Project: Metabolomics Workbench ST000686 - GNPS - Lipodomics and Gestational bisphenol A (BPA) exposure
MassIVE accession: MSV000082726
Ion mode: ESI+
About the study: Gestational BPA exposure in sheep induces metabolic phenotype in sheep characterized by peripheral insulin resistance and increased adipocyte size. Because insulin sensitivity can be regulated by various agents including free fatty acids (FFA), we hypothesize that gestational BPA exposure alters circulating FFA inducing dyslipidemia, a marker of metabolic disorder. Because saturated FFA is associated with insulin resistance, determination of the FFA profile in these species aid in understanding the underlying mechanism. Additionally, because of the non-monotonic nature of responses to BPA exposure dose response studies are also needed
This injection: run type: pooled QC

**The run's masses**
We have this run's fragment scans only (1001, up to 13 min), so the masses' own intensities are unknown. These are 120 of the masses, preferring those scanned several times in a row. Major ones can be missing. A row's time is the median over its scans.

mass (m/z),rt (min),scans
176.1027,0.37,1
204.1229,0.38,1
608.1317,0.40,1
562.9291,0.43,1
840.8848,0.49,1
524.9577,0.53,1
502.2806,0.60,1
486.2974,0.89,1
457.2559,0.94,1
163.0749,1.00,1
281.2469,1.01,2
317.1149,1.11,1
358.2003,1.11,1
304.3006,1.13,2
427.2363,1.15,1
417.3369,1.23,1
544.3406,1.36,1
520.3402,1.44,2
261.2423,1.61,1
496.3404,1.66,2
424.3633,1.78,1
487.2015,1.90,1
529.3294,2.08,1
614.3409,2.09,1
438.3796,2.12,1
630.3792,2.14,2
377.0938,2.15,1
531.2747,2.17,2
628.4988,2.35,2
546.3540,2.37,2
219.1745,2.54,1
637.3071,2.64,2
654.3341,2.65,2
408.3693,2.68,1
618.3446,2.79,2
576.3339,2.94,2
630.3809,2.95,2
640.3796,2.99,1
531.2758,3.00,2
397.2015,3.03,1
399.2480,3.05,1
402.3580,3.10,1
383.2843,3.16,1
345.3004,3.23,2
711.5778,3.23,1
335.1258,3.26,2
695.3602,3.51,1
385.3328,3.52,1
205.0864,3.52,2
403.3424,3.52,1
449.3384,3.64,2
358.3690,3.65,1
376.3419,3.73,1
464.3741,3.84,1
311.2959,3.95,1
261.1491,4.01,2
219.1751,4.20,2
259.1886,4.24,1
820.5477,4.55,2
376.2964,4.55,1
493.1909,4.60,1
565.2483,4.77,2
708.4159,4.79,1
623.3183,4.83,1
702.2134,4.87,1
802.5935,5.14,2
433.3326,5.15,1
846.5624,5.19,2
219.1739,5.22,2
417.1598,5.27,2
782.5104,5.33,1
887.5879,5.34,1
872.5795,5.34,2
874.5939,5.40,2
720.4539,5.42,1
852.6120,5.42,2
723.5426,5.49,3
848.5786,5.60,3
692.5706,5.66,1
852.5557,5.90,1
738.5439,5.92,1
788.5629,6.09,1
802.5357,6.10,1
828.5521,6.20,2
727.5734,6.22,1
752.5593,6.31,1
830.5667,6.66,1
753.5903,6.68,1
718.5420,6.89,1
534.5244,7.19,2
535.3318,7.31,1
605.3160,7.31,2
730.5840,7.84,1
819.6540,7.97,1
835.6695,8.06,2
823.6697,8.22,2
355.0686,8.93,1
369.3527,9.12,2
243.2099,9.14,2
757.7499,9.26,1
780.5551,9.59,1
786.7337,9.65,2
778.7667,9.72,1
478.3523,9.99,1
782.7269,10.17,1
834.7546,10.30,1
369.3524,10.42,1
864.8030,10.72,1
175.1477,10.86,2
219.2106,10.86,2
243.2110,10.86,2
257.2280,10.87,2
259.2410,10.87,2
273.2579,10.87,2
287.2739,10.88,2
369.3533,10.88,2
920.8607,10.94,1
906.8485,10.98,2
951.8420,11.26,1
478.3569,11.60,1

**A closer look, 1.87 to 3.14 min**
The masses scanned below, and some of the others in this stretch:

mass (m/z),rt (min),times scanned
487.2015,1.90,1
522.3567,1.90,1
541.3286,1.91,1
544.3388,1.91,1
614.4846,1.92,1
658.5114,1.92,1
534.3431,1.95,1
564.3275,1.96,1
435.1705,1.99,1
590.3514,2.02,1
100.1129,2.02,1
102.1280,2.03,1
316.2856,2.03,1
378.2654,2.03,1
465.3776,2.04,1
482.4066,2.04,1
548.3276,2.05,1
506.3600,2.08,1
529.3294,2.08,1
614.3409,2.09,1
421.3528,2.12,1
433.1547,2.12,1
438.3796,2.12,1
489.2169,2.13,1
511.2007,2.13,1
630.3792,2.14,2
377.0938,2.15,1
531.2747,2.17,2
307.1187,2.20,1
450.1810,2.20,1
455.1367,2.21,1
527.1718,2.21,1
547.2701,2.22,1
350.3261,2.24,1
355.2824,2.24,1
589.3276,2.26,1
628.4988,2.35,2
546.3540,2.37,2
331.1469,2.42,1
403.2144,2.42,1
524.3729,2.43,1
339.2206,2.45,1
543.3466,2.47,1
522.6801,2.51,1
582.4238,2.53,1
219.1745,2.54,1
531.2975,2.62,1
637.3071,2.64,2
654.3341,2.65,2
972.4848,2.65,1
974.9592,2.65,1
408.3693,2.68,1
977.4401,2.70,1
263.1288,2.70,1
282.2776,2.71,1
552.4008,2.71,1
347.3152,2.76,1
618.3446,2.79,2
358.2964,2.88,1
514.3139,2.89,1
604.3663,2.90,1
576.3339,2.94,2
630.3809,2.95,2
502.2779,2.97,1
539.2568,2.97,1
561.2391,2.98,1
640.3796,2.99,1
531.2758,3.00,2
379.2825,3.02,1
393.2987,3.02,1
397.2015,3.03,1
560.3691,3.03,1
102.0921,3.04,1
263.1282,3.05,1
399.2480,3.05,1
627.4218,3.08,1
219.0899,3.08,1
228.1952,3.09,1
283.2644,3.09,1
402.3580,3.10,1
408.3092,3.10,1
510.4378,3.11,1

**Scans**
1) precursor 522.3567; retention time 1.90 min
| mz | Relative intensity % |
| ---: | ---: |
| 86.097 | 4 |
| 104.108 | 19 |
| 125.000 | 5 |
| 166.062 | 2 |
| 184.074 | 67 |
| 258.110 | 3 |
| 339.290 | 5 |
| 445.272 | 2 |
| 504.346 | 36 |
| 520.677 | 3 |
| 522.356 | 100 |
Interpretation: Lipid: LPC 18:1 (C26H52NO7P, [M+H]+). The chain is known only by its carbons and double bonds.
Assigned peaks: m/z 86.097 C5H12N+; m/z 104.108 C5H14NO+; m/z 125.000 C2H6O4P+; m/z 184.074 C5H15NO4P+; m/z 339.290 C21H39O3+; m/z 504.346 C26H51NO6P+ (H2O lost); m/z 522.356 C26H53NO7P+ (precursor)

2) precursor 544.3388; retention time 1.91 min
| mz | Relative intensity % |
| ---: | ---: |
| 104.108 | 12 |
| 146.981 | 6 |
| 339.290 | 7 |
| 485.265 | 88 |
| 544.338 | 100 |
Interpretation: Comes out with scan 1, and the two masses fit one molecule, C26H52NO7P, as [M+H]+ there and [M+Na]+ here. A weak lead: LPC 18:1, C26H52NO7P, [M+Na]+. This ion alone may not settle the call. (p = 0.51).
Assigned peaks: m/z 104.108 C5H14NO+; m/z 146.981 C2H5NaO4P+; m/z 339.290 C21H39O3+; m/z 485.265 C23H43NaO7P+ (C3H9N lost); m/z 544.338 C26H52NNaO7P+ (precursor)

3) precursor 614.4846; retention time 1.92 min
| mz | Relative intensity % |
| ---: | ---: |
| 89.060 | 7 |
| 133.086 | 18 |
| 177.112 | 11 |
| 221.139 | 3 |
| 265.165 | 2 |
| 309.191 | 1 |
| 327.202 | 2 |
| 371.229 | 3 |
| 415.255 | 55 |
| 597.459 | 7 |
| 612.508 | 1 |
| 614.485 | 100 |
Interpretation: Likely formula C31H64O10 ([M+NH4]+, ion C31H68NO10+). (p = 0.85).
Assigned peaks: m/z 89.060 C4H9O2+; m/z 133.086 C6H13O3+; m/z 177.112 C8H17O4+; m/z 221.139 C10H21O5+; m/z 327.202 C14H31O8+; m/z 371.229 C16H35O9+; m/z 415.255 C18H39O10+; m/z 597.459 C31H65O10+ (NH3 lost); m/z 614.485 C31H68NO10+ (precursor)
Chance of each structure for C31H64O10 [M+NH4]+: CCCCCCCCCCCCCOCCOCCOCCOCCOCCOCCOCCOCCOCCO (0.05); CCCCCCCC(CCCCC)OCCOCCOCCOCCOCCOCCOCCOCCOCCO (0.05); CCCCCCCCCCCC(C)OCCOCCOCCOCCOCCOCCOCCOCCOCCO (in silico) (0.03); not listed (0.87)

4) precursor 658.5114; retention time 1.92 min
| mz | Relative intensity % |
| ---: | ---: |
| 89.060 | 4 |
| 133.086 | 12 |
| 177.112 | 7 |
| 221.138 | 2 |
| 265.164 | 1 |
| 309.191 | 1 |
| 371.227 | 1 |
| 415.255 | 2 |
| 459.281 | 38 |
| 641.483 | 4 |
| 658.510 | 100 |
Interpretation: Likely formula C33H68O11 ([M+NH4]+, ion C33H72NO11+). (p = 0.71).
Assigned peaks: m/z 89.060 C4H9O2+; m/z 133.086 C6H13O3+; m/z 177.112 C8H17O4+; m/z 221.138 C10H21O5+; m/z 415.255 C18H39O10+; m/z 459.281 C20H43O11+; m/z 641.483 C33H69O11+ (NH3 lost); m/z 658.510 C33H72NO11+ (precursor)
Chance of each structure for C33H68O11 [M+NH4]+: CCCCCCCCCCCC(C)OCCOCCOCCOCCOCCOCCOCCOCCOCCOCCO (0.28); C13-Alcohol-10-ethoxylate, CCCCCCCCCCCCCOCCOCCOCCOCCOCCOCCOCCOCCOCCOCCO (0.10); not listed (0.62)

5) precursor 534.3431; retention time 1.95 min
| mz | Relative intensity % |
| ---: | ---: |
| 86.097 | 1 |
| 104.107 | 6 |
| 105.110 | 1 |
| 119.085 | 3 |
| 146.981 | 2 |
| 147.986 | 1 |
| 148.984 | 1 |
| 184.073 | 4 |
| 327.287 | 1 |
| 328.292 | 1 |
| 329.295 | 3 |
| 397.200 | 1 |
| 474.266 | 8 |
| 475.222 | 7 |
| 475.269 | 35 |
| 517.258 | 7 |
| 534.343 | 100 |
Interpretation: Neutral losses: C3H9N to 475.269. By mass alone: 104.107 C5H14NO+. Often a marker: 104.107 (choline); isomers are possible.

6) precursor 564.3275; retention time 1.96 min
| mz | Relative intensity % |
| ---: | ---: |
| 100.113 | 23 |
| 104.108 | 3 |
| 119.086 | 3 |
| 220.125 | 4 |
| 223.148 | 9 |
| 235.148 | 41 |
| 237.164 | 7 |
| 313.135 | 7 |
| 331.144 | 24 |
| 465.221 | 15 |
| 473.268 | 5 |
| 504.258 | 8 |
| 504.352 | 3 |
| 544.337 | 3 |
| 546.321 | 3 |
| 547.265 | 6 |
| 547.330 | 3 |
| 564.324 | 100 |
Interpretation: By mass alone: 119.086 C9H11+, 104.108 C5H14NO+, 100.113 C6H14N+.

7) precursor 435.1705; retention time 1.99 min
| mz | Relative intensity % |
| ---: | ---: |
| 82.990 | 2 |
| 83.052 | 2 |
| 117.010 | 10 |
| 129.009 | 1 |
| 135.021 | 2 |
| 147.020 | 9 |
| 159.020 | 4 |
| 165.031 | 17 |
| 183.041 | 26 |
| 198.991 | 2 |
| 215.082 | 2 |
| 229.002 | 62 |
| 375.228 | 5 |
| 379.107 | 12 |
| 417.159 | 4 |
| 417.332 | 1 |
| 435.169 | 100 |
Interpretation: Likely formula C19H32O7P2 ([M+H]+, ion C19H33O7P2+). (p = 0.80).
Assigned peaks: m/z 147.020 C5H8O3P+; m/z 159.020 C6H8O3P+; m/z 165.031 C5H10O4P+; m/z 229.002 C5H11O6P2+; m/z 379.107 C15H25O7P2+ (C4H8 lost); m/z 417.159 C19H31O6P2+ (H2O lost); m/z 435.169 C19H33O7P2+ (precursor)
Chance of each structure for C19H32O7P2 [M+H]+: CC(C)(C)c1ccc(OP2OCC(CO)(COP(O)O)CO2)c(C(C)(C)C)c1 (in silico) (0.18); not listed (0.82)

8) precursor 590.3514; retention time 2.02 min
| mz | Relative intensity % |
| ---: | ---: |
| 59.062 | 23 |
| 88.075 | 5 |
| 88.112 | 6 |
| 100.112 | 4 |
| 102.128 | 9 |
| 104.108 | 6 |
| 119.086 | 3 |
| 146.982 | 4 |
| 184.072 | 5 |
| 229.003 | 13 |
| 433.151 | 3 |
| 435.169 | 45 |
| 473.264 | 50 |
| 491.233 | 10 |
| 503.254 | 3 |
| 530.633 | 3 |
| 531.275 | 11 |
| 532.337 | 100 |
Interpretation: Neutral losses: C3H9N to 531.275. By mass alone: 104.108 C5H14NO+, 102.128 C6H16N+, 88.112 C5H14N+.

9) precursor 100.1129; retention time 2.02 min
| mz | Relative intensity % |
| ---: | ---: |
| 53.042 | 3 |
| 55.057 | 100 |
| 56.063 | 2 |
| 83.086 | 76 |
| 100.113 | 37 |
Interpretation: Ion formula C6H14N+; adduct and structure open.

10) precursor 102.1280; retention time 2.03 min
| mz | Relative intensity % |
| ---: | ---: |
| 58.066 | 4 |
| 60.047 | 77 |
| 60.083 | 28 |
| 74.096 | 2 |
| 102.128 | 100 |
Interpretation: Best ion formula, uncertain: C6H16N+.

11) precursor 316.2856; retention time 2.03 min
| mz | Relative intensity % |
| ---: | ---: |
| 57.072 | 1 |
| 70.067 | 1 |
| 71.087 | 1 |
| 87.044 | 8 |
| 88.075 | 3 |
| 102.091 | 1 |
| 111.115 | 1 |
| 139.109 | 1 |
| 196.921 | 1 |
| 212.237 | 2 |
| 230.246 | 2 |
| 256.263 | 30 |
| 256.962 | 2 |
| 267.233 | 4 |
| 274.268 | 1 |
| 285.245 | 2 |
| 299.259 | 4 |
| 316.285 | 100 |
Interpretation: Ion formula C18H38NO3+; adduct and structure open. (p = 1.00).
Assigned peaks: m/z 87.044 C4H7O2+; m/z 88.075 C4H10NO+; m/z 212.237 C14H30N+; m/z 230.246 C14H32NO+ (C4H6O2 lost); m/z 256.263 C16H34NO+ (C2H4O2 lost); m/z 267.233 C17H31O2+; m/z 299.259 C18H35O3+ (NH3 lost); m/z 316.285 C18H38NO3+ (precursor)
Chance of each structure for C18H37NO3 [M+H]+: 2-[dodecyl(2-hydroxyethyl)amino]ethyl acetate, CCCCCCCCCCCCN(CCO)CCOC(C)=O (0.26); not listed (0.74)

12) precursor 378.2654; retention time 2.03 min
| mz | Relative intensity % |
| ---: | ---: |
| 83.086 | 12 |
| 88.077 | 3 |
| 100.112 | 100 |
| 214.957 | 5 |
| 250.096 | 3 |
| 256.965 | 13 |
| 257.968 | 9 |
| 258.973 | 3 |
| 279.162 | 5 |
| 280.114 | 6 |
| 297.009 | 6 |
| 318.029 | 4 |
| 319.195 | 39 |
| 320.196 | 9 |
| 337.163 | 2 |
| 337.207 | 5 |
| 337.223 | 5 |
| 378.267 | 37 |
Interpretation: Likely formula C22H35NO4 ([M+H]+, ion C22H36NO4+). (p = 0.80). Likely class: Benzene and substituted derivatives.
Assigned peaks: m/z 83.086 C6H11+; m/z 100.112 C6H14N+; m/z 378.267 C22H36NO4+ (precursor)
Chance of each structure for C22H35NO4 [M+H]+: CCCCCCCCOC(=O)c1ccccc1C(=O)OCCN(CC)CC (0.16); not listed (0.84)

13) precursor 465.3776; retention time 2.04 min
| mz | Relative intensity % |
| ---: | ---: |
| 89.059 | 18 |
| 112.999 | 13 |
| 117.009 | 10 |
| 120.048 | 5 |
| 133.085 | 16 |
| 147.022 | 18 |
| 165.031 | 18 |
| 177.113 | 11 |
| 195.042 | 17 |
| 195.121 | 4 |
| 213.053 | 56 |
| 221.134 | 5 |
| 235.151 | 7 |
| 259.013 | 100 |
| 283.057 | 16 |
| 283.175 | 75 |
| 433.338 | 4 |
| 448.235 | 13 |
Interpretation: Best ion formula, uncertain: C25H53O7+. This ion alone may not settle the call.

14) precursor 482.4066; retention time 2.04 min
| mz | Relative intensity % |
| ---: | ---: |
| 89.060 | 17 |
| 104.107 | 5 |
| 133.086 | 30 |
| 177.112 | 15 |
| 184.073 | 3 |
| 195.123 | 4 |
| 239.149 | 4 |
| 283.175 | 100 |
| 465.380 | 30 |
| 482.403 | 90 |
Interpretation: Likely formula C25H52O7 ([M+NH4]+, ion C25H56NO7+). (p = 0.94). Likely class: Organooxygen compounds.
Assigned peaks: m/z 239.149 C10H23O6+; m/z 283.175 C12H27O7+; m/z 465.380 C25H53O7+ (NH3 lost); m/z 482.403 C25H56NO7+ (precursor)
Chance of each structure for C25H52O7 [M+NH4]+: CCCCCCCCCCCCCOCCOCCOCCOCCOCCOCCO (0.22); CCCCCCCCCCCC(C)OCCOCCOCCOCCOCCOCCO (in silico) (0.10); not listed (0.68)

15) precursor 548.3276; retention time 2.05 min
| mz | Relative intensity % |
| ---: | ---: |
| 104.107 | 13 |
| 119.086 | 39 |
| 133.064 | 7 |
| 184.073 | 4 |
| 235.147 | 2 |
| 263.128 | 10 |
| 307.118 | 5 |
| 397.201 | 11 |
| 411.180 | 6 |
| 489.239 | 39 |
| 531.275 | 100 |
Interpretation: By mass alone: 119.086 C9H11+, 104.107 C5H14NO+.

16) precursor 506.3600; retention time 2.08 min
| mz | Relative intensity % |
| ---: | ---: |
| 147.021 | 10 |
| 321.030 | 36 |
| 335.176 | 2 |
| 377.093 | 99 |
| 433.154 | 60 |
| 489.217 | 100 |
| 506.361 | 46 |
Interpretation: Best ion formula, uncertain: C26H53NO6P+. Much of the strong signal is not assigned to this ion.

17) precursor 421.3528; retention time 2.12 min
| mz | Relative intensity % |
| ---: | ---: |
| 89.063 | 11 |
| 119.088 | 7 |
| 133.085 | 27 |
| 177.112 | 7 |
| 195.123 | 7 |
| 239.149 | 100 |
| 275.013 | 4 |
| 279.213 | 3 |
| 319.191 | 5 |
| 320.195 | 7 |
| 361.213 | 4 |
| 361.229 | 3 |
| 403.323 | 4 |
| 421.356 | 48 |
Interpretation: Likely formula C23H48O6 ([M+H]+, ion C23H49O6+). (p = 0.92). Likely class: Organooxygen compounds.
Assigned peaks: m/z 195.123 C8H19O5+; m/z 239.149 C10H23O6+; m/z 421.356 C23H49O6+ (precursor)
Chance of each structure for C23H48O6 [M+H]+: 2-[2-[2-[2-(2-tridecoxyethoxy)ethoxy]ethoxy]ethoxy]ethanol, CCCCCCCCCCCCCOCCOCCOCCOCCOCCO (0.08); CCCCCCCCCCCC(C)OCCOCCOCCOCCOCCO (in silico) (0.04); not listed (0.88)

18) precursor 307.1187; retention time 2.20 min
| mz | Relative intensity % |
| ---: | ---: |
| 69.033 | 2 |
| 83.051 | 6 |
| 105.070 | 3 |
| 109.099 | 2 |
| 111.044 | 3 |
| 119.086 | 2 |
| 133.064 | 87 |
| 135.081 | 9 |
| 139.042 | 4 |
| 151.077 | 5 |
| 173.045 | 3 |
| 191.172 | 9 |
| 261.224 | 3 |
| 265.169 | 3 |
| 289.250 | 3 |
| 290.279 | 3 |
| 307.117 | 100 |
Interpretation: Ion formula C16H19O6+; adduct and structure open. (p = 0.96).
Assigned peaks: m/z 133.064 C9H9O+; m/z 135.081 C9H11O+; m/z 307.117 C16H19O6+ (precursor)

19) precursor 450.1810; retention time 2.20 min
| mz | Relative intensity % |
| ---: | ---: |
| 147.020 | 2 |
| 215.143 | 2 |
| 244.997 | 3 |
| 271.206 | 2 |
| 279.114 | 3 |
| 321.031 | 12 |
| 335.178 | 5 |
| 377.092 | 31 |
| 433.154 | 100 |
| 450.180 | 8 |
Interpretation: Candidate ion formulas, none certain: C23H29N3NaO3S+, score 0.18. Neutral losses: NH3 to 433.154.

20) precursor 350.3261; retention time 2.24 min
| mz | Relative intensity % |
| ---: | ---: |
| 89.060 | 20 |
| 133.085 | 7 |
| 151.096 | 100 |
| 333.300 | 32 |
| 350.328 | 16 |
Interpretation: [M+NH4]+ of C19H40O4; a weak lead is 2-[2-(2-tridecoxyethoxy)ethoxy]ethanol, CCCCCCCCCCCCCOCCOCCOCCO or something close to it. (p = 0.51). Likely class: Organooxygen compounds.
Assigned peaks: m/z 151.096 C6H15O4+; m/z 333.300 C19H41O4+ (NH3 lost); m/z 350.328 C19H44NO4+ (precursor)

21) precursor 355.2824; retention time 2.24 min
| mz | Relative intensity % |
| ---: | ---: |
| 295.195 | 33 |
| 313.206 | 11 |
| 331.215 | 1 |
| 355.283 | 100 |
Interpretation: Comes out with scan 20, and the two masses fit one molecule, C19H40O4, as [M+NH4]+ there and [M+Na]+ here. So this ion is probably C19H40NaO4+.

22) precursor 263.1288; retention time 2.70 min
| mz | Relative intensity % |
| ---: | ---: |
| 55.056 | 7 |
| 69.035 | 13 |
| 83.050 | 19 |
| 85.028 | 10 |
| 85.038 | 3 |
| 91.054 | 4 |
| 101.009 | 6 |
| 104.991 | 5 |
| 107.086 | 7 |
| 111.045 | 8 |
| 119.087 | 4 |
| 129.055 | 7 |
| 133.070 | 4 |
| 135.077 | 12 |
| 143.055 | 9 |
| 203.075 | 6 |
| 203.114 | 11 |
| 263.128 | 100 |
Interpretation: Best ion formula, uncertain: C15H19O4+. A better scan would help confirm this.

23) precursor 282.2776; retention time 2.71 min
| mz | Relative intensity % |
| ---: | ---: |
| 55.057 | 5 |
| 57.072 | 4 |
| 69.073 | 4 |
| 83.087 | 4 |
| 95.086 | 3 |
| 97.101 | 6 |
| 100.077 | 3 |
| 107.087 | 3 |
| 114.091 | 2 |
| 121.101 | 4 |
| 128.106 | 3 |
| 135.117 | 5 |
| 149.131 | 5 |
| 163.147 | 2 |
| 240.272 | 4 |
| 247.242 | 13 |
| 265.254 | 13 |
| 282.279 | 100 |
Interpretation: Likely formula C18H35NO ([M+H]+, ion C18H36NO+). (p = 0.90). Likely class: Fatty Acyls.
Assigned peaks: m/z 95.086 C7H11+; m/z 97.101 C7H13+; m/z 100.077 C5H10NO+; m/z 114.091 C6H12NO+; m/z 121.101 C9H13+; m/z 128.106 C7H14NO+; m/z 135.117 C10H15+; m/z 247.242 C18H31+ (H2O + NH3 lost); m/z 265.254 C18H33O+ (NH3 lost); m/z 282.279 C18H36NO+ (precursor)

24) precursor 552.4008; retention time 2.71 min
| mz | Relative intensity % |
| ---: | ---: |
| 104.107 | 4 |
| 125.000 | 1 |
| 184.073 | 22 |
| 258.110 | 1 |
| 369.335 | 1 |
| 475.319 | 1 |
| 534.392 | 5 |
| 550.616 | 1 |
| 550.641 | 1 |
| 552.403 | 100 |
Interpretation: Lipid: LPC 20:0 (C28H58NO7P, [M+H]+).
Assigned peaks: m/z 104.107 C5H14NO+; m/z 125.000 C2H6O4P+; m/z 184.073 C5H15NO4P+; m/z 369.335 C23H45O3+; m/z 534.392 C28H57NO6P+ (H2O lost); m/z 552.403 C28H59NO7P+ (precursor)

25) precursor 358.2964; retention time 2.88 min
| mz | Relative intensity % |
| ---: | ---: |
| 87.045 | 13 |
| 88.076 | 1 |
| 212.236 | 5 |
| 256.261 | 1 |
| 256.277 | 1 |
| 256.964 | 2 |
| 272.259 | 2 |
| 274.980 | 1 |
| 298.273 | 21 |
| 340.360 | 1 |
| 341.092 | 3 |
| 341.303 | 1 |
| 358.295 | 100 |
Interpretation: Ion formula C20H40NO4+; adduct and structure open. (p = 0.99).
Assigned peaks: m/z 87.045 C4H7O2+; m/z 212.236 C14H30N+; m/z 256.261 C16H34NO+; m/z 272.259 C16H34NO2+ (C4H6O2 lost); m/z 298.273 C18H36NO2+ (C2H4O2 lost); m/z 358.295 C20H40NO4+ (precursor)

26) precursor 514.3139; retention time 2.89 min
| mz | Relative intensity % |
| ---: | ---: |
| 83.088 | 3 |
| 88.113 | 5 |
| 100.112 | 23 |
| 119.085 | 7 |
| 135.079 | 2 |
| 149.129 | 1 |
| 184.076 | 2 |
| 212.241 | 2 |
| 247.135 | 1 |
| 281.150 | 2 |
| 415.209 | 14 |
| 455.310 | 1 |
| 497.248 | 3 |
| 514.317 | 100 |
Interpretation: By mass alone: 119.085 C9H11+, 100.112 C6H14N+, 88.113 C5H14N+.

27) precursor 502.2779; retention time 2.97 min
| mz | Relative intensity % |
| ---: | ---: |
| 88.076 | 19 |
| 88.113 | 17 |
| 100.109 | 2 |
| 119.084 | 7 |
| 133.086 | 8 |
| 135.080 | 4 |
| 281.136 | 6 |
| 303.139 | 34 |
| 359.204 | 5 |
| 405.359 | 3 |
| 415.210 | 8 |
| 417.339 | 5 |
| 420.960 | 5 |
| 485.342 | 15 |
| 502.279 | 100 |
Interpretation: Candidate ion formulas, none certain: C26H41NNaO7+, score 0.28. By mass alone: 88.113 C5H14N+, 88.076 C4H10NO+.

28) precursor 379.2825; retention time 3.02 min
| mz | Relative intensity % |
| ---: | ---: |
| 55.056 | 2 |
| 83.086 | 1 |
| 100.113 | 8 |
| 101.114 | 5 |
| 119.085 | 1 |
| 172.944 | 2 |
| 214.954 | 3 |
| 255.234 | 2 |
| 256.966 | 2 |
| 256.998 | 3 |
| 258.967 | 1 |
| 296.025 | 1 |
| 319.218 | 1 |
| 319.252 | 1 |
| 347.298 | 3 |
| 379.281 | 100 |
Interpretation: Ion formula C21H40NaO4+; adduct and structure open. This ion alone may not settle the call.

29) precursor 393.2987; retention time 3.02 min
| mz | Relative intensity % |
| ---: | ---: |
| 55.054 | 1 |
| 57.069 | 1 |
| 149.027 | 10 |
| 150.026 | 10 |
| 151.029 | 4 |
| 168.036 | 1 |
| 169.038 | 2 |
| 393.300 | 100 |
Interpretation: Best ion formula, uncertain: C22H42NaO4+. A better scan would help confirm this.

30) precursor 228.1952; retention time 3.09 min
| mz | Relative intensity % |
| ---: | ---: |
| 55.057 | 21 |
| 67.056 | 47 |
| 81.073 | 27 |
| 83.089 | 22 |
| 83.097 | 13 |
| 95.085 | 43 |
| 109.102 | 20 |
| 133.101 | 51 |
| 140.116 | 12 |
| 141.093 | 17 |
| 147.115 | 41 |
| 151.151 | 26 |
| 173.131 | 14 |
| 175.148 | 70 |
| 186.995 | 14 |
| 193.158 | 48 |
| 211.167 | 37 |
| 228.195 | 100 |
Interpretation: Candidate ion formulas, none certain: C13H26NO2+, score 0.39. Neutral losses: NH3 to 211.167, H2O + NH3 to 193.158. By mass alone: 95.085 C7H11+.

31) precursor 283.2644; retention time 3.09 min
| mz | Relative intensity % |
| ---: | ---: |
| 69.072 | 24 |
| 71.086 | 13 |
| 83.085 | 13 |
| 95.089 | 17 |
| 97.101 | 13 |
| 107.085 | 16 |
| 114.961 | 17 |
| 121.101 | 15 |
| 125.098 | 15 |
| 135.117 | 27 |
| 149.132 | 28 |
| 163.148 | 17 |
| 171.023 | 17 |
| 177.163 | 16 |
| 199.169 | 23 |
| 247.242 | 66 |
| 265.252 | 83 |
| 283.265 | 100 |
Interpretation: Ion formula C18H35O2+; adduct and structure open. (p = 1.00). Likely class: Fatty Acyls.
Assigned peaks: m/z 71.086 C5H11+; m/z 83.085 C6H11+; m/z 97.101 C7H13+; m/z 107.085 C8H11+; m/z 121.101 C9H13+; m/z 135.117 C10H15+; m/z 149.132 C11H17+; m/z 199.169 C12H23O2+ (C6H12 lost); m/z 247.242 C18H31+ (2 H2O lost); m/z 265.252 C18H33O+ (H2O lost); m/z 283.265 C18H35O2+ (precursor)

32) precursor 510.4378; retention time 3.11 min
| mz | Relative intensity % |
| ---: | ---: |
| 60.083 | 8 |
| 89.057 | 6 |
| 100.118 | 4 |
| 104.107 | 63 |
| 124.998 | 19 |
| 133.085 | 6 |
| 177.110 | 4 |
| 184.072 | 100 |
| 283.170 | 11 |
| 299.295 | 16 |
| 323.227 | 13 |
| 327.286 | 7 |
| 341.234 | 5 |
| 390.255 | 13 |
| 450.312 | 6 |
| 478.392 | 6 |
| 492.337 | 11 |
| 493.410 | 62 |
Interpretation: Neutral losses: NH3 to 493.410. By mass alone: 104.107 C5H14NO+. Often a marker: 104.107 (choline); isomers are possible.

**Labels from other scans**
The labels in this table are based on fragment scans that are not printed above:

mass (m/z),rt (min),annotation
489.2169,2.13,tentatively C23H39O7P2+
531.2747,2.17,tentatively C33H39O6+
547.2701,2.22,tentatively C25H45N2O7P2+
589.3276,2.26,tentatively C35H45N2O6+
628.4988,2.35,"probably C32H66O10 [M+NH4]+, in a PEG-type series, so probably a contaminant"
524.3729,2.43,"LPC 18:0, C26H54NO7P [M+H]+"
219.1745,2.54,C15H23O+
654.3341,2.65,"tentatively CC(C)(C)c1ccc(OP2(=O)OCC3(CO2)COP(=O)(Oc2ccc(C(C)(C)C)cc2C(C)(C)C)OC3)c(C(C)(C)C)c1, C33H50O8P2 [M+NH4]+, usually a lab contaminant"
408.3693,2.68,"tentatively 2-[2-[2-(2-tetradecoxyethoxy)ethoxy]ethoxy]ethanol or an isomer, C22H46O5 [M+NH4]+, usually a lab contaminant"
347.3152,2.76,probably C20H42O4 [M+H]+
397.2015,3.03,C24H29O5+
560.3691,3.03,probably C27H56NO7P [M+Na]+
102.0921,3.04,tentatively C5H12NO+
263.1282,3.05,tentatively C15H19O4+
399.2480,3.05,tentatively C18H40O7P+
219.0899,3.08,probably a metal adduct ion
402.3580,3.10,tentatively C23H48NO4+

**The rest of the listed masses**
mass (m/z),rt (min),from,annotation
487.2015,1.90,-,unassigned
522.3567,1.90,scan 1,"LPC 18:1, C26H52NO7P [M+H]+"
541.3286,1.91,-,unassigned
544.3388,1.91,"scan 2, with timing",probably [M+Na]+ of the molecule that gives 522.3567 (LPC 18:1)
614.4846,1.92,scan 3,"probably C31H64O10 [M+NH4]+, in a PEG-type series, so probably a contaminant"
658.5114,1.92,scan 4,"probably C33H68O11 [M+NH4]+, in a PEG-type series, so probably a contaminant"
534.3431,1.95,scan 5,unassigned
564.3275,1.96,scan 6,unassigned
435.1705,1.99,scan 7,probably C19H32O7P2 [M+H]+
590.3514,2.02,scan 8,unassigned
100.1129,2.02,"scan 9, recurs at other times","probably C6H14N+ (perhaps background, or a peak's tail)"
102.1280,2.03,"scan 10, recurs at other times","tentatively C6H16N+ (perhaps background, or a peak's tail)"
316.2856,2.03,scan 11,C18H38NO3+
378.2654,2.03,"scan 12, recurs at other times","probably C22H35NO4 [M+H]+ (perhaps background, or a peak's tail)"
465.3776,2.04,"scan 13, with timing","probably [M+H]+ of the molecule that gives 482.4066 (C25H52O7), in a PEG-type series, so probably a contaminant"
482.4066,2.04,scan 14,"probably C25H52O7 [M+NH4]+, in a PEG-type series, so probably a contaminant"
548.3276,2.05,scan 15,unassigned
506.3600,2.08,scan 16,tentatively C26H53NO6P+ (the spectrum may be mixed)
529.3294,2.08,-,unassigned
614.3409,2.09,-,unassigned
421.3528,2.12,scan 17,probably C23H48O6 [M+H]+
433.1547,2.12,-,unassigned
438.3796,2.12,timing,probably [M+NH4]+ of the molecule that gives 421.3528 (C23H48O6)
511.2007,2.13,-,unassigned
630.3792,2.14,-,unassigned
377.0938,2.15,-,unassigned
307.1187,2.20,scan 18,C16H19O6+
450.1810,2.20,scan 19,unassigned
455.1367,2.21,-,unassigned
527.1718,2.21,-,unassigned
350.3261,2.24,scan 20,"tentatively 2-[2-(2-tridecoxyethoxy)ethoxy]ethanol or an isomer, C19H40O4 [M+NH4]+, usually a lab contaminant"
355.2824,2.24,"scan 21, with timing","probably [M+Na]+ of the molecule that gives 350.3261 (tentatively 2-[2-(2-tridecoxyethoxy)ethoxy]ethanol or an isomer), usually a lab contaminant"
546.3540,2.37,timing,probably [M+Na]+ of the molecule that gives 524.3729 (LPC 18:0)
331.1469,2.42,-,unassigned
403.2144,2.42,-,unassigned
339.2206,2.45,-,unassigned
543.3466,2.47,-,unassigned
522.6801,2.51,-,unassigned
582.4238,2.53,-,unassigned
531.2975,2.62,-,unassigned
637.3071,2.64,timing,"probably [M+H]+ of the molecule that gives 654.3341 (C33H50O8P2), usually a lab contaminant"
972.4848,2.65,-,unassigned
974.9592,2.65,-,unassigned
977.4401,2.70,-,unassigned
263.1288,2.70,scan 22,tentatively C15H19O4+
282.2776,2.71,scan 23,probably C18H35NO [M+H]+
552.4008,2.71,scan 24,"LPC 20:0, C28H58NO7P [M+H]+"
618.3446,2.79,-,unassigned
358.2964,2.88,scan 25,C20H40NO4+
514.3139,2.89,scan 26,unassigned
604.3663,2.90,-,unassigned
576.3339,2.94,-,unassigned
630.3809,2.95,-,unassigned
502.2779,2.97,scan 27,unassigned
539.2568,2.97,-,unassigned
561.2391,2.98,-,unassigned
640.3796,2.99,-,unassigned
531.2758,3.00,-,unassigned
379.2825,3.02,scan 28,probably C21H40NaO4+
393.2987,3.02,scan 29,tentatively C22H42NaO4+
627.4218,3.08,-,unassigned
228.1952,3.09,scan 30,unassigned
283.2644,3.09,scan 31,C18H35O2+
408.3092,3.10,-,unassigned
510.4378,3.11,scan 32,unassigned

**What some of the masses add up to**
- At 1.90 min, 2 masses probably come from one molecule, LPC 18:1 (C26H52NO7P): 522.3567 [M+H]+ and 544.3388 [M+Na]+.
- At 2.04 min, 2 masses probably come from one molecule, C25H52O7, in a PEG-type series, so probably a contaminant: 482.4066 [M+NH4]+ and 465.3776 [M+H]+.
- At 2.12 min, 2 masses probably come from one molecule, C23H48O6: 421.3528 [M+H]+ and 438.3796 [M+NH4]+.
- At 2.24 min, 2 masses probably come from one molecule, tentatively 2-[2-(2-tridecoxyethoxy)ethoxy]ethanol or an isomer (C19H40O4), usually a lab contaminant: 350.3261 [M+NH4]+ and 355.2824 [M+Na]+.
- At 2.43 min, 2 masses probably come from one molecule, LPC 18:0 (C26H54NO7P): 524.3729 [M+H]+ and 546.3540 [M+Na]+.
- At 2.65 min, 2 masses probably come from one molecule, tentatively CC(C)(C)c1ccc(OP2(=O)OCC3(CO2)COP(=O)(Oc2ccc(C(C)(C)C)cc2C(C)(C)C)OC3)c(C(C)(C)C)c1 (C33H50O8P2), usually a lab contaminant: 654.3341 [M+NH4]+ and 637.3071 [M+H]+.